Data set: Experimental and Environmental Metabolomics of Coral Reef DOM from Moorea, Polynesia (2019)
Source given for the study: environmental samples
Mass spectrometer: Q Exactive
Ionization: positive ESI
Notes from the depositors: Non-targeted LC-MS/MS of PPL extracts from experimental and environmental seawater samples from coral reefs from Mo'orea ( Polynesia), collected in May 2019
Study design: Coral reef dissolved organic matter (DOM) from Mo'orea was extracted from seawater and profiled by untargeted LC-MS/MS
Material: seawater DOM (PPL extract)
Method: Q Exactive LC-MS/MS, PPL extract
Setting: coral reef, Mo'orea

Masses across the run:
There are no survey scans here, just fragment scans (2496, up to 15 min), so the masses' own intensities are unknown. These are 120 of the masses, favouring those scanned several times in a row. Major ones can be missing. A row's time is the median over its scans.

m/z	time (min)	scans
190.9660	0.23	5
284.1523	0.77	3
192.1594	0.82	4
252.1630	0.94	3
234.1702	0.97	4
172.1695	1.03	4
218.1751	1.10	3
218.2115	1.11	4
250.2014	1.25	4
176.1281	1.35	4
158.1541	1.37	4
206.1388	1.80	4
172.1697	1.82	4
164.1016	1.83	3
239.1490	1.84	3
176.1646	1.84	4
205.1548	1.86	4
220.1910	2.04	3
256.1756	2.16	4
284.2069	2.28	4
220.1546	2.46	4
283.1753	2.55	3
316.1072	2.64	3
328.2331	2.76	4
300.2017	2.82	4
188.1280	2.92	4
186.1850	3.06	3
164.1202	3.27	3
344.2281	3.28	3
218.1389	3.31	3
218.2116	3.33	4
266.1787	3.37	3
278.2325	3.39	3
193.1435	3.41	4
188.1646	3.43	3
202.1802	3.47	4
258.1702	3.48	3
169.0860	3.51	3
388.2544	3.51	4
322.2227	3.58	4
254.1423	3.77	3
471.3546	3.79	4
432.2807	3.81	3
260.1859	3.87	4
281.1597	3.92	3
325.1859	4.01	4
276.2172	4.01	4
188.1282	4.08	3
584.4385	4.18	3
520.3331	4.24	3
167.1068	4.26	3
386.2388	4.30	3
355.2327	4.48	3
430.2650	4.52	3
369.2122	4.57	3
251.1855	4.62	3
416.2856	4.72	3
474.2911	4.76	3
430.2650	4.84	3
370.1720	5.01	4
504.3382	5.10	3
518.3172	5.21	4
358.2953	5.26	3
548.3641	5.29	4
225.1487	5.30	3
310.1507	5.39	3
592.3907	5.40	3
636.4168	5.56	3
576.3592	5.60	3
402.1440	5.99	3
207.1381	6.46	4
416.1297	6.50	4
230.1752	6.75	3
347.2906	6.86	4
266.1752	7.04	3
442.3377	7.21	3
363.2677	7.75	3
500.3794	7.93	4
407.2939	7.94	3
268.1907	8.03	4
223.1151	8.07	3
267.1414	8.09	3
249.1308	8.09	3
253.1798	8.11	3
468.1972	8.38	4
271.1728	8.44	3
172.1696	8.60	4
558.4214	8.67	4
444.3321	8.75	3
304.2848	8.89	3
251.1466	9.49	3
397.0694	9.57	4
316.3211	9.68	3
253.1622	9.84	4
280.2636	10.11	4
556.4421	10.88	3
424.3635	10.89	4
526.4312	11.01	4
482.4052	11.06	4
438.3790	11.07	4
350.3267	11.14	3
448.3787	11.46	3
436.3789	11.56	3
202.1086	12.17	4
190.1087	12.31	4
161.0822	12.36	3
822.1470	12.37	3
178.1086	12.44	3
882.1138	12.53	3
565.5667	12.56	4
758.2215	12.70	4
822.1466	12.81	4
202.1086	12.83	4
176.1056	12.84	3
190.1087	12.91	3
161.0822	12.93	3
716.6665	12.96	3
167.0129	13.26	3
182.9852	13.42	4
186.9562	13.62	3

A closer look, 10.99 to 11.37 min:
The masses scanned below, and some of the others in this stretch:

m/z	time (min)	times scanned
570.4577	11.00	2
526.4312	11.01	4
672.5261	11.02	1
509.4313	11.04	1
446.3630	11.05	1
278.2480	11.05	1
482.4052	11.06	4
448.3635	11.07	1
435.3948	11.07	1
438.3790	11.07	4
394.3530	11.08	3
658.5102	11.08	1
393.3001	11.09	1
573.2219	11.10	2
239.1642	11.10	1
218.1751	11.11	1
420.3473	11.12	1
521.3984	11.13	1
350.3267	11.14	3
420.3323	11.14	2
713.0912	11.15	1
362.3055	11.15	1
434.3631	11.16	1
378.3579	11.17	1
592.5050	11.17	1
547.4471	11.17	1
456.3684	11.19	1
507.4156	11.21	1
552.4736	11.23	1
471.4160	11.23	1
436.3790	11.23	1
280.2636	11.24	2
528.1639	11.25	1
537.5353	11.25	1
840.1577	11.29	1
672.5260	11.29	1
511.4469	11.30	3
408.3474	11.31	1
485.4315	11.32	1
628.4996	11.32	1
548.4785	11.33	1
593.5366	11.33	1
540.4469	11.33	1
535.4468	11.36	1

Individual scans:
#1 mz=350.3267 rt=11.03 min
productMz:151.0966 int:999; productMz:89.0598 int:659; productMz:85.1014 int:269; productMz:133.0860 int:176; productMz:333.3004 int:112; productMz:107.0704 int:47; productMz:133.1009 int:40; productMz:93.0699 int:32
Tentatively 2-[2-(2-tridecoxyethoxy)ethoxy]ethanol, CCCCCCCCCCCCCOCCOCCOCCO or a related isomer (C19H40O4, [M+NH4]+).
Assigned peaks:
- 85.1014 C6H13+
- 107.0704 C4H11O3+
- 133.1009 C10H13+
- 151.0966 C6H15O4+
- 333.3004 C19H41O4+

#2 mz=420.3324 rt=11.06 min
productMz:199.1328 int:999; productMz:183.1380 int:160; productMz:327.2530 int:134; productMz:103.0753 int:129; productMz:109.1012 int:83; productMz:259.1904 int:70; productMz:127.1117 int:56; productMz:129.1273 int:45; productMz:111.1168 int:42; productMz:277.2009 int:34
Tentatively Bis(2-butoxyethyl) decanedioate, CCCCOCCOC(=O)CCCCCCCCC(=O)OCCOCCCC or a related isomer (C22H42O6, [M+NH4]+).
Assigned peaks:
- 103.0753 C5H11O2+
- 109.1012 C8H13+
- 111.1168 C8H15+
- 127.1117 C8H15O+
- 129.1273 C8H17O+
- 183.1380 C11H19O2+
- 199.1328 C11H19O3+
- 259.1904 C14H27O4+
- 327.2530 C19H35O4+

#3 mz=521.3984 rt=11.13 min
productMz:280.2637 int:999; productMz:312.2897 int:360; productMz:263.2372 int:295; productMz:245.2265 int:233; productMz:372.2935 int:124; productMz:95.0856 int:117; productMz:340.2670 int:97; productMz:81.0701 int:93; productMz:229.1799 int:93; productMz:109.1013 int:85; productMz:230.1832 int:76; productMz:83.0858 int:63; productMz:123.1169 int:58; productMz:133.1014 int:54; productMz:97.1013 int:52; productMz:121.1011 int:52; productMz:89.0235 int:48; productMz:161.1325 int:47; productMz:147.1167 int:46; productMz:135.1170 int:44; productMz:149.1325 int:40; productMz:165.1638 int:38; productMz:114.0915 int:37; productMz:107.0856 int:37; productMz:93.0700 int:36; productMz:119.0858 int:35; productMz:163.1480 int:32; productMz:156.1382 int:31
Small ions: 133.1014 C10H13+, 123.1169 C9H15+, 121.1011 C9H13+, 109.1013 C8H13+, 97.1013 C7H13+, 95.0856 C7H11+, 83.0858 C6H11+, 81.0701 C6H9+. Ranked ion formulas (unconfirmed): C27H57N2O5S+, score 0.14. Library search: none.

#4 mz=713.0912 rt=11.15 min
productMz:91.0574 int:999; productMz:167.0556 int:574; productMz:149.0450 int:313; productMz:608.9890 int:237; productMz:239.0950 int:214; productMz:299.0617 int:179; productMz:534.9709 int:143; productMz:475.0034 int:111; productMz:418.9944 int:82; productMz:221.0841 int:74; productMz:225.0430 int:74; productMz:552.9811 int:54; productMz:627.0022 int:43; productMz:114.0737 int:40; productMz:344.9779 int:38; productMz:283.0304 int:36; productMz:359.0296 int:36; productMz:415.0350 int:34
Reads as siloxane background ion.

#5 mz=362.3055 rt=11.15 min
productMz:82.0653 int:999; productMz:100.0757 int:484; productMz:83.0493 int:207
The ion is C23H40NO2+.
Assigned peaks:
- 82.0653 C5H8N+
- 83.0493 C5H7O+
- 100.0757 C5H10NO+

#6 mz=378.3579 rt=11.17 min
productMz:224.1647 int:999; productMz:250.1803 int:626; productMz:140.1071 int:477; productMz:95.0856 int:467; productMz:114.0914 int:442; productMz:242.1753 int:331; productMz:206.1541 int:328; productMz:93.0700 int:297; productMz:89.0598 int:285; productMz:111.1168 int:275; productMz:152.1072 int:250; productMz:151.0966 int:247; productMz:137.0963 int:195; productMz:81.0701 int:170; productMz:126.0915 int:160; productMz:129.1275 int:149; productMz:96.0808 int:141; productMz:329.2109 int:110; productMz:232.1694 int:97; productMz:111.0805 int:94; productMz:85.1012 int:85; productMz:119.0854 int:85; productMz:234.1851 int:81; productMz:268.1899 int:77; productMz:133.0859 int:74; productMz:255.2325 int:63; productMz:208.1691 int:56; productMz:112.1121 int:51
The ion is C21H48NO4+. Class: Organooxygen compounds. A better scan would help confirm this.
Assigned peaks:
- 81.0701 C6H9+
- 85.1012 C6H13+
- 93.0700 C7H9+
- 95.0856 C7H11+
- 111.0805 C7H11O+
- 111.1168 C8H15+
- 119.0854 C9H11+
- 129.1275 C8H17O+
- 137.0963 C9H13O+
- 151.0966 C6H15O4+

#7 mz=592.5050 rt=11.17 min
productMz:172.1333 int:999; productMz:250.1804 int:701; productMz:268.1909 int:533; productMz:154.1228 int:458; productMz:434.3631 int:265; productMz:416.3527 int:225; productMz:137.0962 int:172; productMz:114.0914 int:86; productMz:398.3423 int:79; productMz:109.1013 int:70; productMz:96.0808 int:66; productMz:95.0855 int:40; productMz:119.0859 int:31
Small ions: 172.1333 C9H18NO2+, 154.1228 C9H16NO+, 137.0962 C9H13O+, 114.0914 C6H12NO+, 109.1013 C8H13+, 96.0808 C6H10N+. Ranked ion formulas (unconfirmed): C35H66N3O4+, score 0.31. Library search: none.

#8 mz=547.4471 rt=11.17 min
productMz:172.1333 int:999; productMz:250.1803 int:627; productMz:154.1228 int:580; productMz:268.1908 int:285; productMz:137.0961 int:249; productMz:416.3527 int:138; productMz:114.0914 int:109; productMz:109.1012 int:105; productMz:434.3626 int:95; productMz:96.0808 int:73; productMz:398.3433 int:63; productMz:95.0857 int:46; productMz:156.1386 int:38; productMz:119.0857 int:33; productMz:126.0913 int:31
Tentative composition C33H59N2O4+.
Assigned peaks:
- 95.0857 C7H11+
- 96.0808 C6H10N+
- 109.1012 C8H13+
- 114.0914 C6H12NO+
- 137.0961 C9H13O+
- 154.1228 C9H16NO+
- 172.1333 C9H18NO2+
- 250.1803 C15H24NO2+
- 268.1908 C15H26NO3+
- 416.3527 C27H46NO2+
- 434.3626 C27H48NO3+

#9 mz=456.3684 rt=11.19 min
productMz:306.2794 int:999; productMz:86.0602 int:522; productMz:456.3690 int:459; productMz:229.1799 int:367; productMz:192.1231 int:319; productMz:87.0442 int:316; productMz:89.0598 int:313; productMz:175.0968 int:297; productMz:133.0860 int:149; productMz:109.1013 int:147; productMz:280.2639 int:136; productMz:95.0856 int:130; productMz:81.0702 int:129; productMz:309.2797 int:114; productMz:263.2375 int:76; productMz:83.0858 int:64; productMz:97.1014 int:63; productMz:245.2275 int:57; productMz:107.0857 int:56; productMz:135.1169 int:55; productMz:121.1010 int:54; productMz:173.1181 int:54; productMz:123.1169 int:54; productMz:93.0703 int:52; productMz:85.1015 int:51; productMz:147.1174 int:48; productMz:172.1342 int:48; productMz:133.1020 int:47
Ion C26H50NO5+, likely [M+H]+ of C26H49NO5; structure open.
Assigned peaks:
- 81.0702 C6H9+
- 83.0858 C6H11+
- 85.1015 C6H13+
- 86.0602 C4H8NO+
- 87.0442 C4H7O2+
- 93.0703 C7H9+
- 95.0856 C7H11+
- 97.1014 C7H13+
- 107.0857 C8H11+
- 109.1013 C8H13+
- 121.1010 C9H13+
- 123.1169 C9H15+
- 133.1020 C10H13+
- 135.1169 C10H15+
- 147.1174 C11H15+
- 172.1342 C9H18NO2+
- 173.1181 C9H17O3+
- 175.0968 C8H15O4+
- 192.1231 C8H18NO4+
- 229.1799 C13H25O3+
- 245.2275 C18H29+
- 263.2375 C18H31O+
- 280.2639 C18H34NO+
- 306.2794 C20H36NO+
- 309.2797 C20H37O2+
- 456.3690 C26H50NO5+ precursor

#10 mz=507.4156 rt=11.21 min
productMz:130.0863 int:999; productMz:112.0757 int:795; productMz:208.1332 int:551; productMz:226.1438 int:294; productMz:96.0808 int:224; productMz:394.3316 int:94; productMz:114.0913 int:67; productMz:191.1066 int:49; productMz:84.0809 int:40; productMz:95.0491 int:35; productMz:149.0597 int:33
Tentative composition C30H55N2O4+. A better scan would help confirm this.
Assigned peaks:
- 84.0809 C5H10N+
- 96.0808 C6H10N+
- 112.0757 C6H10NO+
- 114.0913 C6H12NO+
- 130.0863 C6H12NO2+
- 191.1066 C12H15O2+
- 208.1332 C12H18NO2+
- 226.1438 C12H20NO3+
- 394.3316 C24H44NO3+

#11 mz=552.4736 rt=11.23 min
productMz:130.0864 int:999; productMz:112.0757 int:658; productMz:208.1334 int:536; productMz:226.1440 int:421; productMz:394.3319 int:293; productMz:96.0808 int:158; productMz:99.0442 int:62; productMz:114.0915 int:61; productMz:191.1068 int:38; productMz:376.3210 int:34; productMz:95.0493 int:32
Tentative composition C32H62N3O4+. This ion alone may not settle the call.
Assigned peaks:
- 96.0808 C6H10N+
- 99.0442 C5H7O2+
- 112.0757 C6H10NO+
- 114.0915 C6H12NO+
- 130.0864 C6H12NO2+
- 208.1334 C12H18NO2+
- 226.1440 C12H20NO3+
- 394.3319 C24H44NO3+

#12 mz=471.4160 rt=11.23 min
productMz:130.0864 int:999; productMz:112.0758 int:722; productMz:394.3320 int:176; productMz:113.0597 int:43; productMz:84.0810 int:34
Ranked ion formulas (unconfirmed): C27H55N2O4+, score 0.81. If right, neutral C27H54N2O4, [M+H]+. Under C27H55N2O4+: peaks explained: 394.3320 C24H44NO3+, 130.0864 C6H12NO2+, 113.0597 C6H9O2+, 112.0758 C6H10NO+. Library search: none.

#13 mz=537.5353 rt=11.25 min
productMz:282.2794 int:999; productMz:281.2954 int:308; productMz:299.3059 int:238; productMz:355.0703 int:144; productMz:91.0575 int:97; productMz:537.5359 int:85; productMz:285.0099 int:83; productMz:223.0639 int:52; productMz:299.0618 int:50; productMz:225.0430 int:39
Tentatively N-[2-(hexadecanoylamino)ethyl]hexadecanamide, CCCCCCCCCCCCCCCC(=O)NCCNC(=O)CCCCCCCCCCCCCCC or a related isomer (C34H68N2O2, [M+H]+). Class: Fatty Acyls.
Assigned peaks:
- 281.2954 C18H37N2+
- 282.2794 C18H36NO+
- 299.3059 C18H39N2O+
- 537.5359 C34H69N2O2+ precursor

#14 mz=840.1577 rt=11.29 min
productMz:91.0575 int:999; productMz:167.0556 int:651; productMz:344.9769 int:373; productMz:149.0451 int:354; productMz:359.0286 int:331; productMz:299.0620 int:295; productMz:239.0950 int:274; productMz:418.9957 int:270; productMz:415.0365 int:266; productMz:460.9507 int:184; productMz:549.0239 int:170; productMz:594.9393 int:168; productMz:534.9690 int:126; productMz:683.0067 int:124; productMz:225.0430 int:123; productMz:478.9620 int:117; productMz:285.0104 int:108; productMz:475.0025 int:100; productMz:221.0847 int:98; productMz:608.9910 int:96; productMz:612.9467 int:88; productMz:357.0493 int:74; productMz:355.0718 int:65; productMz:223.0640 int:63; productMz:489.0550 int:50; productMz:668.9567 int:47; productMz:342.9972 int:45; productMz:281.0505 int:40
Reads as siloxane background ion.

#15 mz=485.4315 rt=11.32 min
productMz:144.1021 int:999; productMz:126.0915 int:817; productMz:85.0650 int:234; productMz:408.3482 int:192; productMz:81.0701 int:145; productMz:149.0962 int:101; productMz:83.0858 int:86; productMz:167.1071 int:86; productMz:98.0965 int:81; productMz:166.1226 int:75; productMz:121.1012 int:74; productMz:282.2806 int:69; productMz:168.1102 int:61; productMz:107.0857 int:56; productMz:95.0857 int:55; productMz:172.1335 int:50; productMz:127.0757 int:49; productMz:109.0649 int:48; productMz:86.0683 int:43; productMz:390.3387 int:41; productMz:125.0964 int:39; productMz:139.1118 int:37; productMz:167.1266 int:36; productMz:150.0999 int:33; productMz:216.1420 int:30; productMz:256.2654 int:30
Tentative composition C28H57N2O4+.
Assigned peaks:
- 81.0701 C6H9+
- 83.0858 C6H11+
- 85.0650 C5H9O+
- 95.0857 C7H11+
- 98.0965 C6H12N+
- 107.0857 C8H11+
- 109.0649 C7H9O+
- 121.1012 C9H13+
- 126.0915 C7H12NO+
- 127.0757 C7H11O2+
- 144.1021 C7H14NO2+
- 149.0962 C10H13O+
- 166.1226 C10H16NO+
- 167.1071 C10H15O2+
- 172.1335 C9H18NO2+
- 408.3482 C25H46NO3+

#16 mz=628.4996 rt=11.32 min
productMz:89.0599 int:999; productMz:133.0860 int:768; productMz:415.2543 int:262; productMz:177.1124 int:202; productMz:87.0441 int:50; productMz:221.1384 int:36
Tentatively CCCCCCCCCCCCCCOCCOCCOCCOCCOCCOCCOCCOCCOCCO or a related isomer (C32H66O10, [M+NH4]+). Class: Organooxygen compounds.
Assigned peaks:
- 87.0441 C4H7O2+
- 89.0599 C4H9O2+
- 133.0860 C6H13O3+
- 177.1124 C8H17O4+
- 415.2543 C18H39O10+

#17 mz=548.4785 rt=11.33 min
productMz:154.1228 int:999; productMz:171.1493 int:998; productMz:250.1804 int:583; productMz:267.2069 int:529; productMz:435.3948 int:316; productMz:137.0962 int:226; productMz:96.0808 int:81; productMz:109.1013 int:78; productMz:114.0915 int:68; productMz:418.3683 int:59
Ranked ion formulas (unconfirmed): C33H62N3O3+, score 0.82. If right, neutral C33H61N3O3, [M+H]+. Under C33H62N3O3+: peaks explained: 435.3948 C27H51N2O2+, 418.3683 C27H48NO2+, 267.2069 C15H27N2O2+, 250.1804 C15H24NO2+, 171.1493 C9H19N2O+, 154.1228 C9H16NO+, 137.0962 C9H13O+, 114.0915 C6H12NO+, 109.1013 C8H13+, 96.0808 C6H10N+. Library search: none.

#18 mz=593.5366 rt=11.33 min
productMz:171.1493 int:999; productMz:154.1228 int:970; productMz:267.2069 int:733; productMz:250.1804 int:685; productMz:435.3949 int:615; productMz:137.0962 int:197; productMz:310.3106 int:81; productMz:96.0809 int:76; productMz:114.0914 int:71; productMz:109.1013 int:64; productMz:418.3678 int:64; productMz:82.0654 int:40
Small ions: 171.1493 C9H19N2O+, 154.1228 C9H16NO+, 137.0962 C9H13O+, 114.0914 C6H12NO+, 109.1013 C8H13+, 96.0809 C6H10N+. Ranked ion formulas (unconfirmed): C35H69N4O3+, score 0.20. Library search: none.

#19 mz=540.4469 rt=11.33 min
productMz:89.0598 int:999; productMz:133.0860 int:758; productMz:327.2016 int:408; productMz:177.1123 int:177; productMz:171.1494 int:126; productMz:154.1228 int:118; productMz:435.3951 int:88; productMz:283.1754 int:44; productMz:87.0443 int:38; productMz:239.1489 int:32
Tentatively CCCCCCCCCCCCCCOCCOCCOCCOCCOCCOCCOCCO or a related isomer (C28H58O8, [M+NH4]+). Class: Organooxygen compounds.
Assigned peaks:
- 154.1228 C9H16NO+
- 283.1754 C12H27O7+
- 327.2016 C14H31O8+

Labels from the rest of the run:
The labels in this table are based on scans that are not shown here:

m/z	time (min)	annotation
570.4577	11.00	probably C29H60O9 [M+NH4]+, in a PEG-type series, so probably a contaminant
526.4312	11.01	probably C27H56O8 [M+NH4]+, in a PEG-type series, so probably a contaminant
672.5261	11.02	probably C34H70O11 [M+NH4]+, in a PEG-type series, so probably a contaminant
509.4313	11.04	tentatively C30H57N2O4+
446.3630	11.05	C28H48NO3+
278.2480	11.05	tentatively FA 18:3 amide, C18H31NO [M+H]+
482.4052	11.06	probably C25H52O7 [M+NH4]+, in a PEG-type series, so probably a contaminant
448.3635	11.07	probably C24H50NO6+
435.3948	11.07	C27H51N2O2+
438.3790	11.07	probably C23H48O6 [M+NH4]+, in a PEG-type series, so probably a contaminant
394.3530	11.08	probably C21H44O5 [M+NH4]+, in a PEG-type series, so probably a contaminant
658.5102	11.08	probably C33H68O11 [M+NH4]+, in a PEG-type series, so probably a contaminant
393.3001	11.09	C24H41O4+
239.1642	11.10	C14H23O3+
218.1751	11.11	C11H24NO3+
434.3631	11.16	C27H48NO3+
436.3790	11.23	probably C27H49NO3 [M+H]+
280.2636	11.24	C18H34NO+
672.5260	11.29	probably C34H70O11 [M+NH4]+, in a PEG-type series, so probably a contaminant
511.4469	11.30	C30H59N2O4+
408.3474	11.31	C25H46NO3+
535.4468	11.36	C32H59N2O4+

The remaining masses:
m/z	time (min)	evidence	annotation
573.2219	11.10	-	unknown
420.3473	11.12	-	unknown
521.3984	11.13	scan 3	unknown
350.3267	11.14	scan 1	tentatively 2-[2-(2-tridecoxyethoxy)ethoxy]ethanol or an isomer, C19H40O4 [M+NH4]+, usually a lab contaminant
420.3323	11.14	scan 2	tentatively Bis(2-butoxyethyl) decanedioate or an isomer, C22H42O6 [M+NH4]+, usually a lab contaminant
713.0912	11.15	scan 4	probably a siloxane background ion
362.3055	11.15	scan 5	C23H40NO2+
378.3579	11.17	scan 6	probably C21H48NO4+
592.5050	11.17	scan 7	unknown
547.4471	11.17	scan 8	tentatively C33H59N2O4+
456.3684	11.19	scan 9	probably C26H49NO5 [M+H]+
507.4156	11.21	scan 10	tentatively C30H55N2O4+
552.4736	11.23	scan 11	tentatively C32H62N3O4+
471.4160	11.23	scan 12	unknown
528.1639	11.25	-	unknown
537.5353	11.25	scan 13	tentatively N-[2-(hexadecanoylamino)ethyl]hexadecanamide or an isomer, C34H68N2O2 [M+H]+, usually a lab contaminant
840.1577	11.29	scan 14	probably a siloxane background ion
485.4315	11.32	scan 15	tentatively C28H57N2O4+
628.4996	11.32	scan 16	tentatively CCCCCCCCCCCCCCOCCOCCOCCOCCOCCOCCOCCOCCOCCO or an isomer, C32H66O10 [M+NH4]+, usually a lab contaminant
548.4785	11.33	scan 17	unknown
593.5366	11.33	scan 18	unknown
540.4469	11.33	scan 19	tentatively CCCCCCCCCCCCCCOCCOCCOCCOCCOCCOCCOCCO or an isomer, C28H58O8 [M+NH4]+, usually a lab contaminant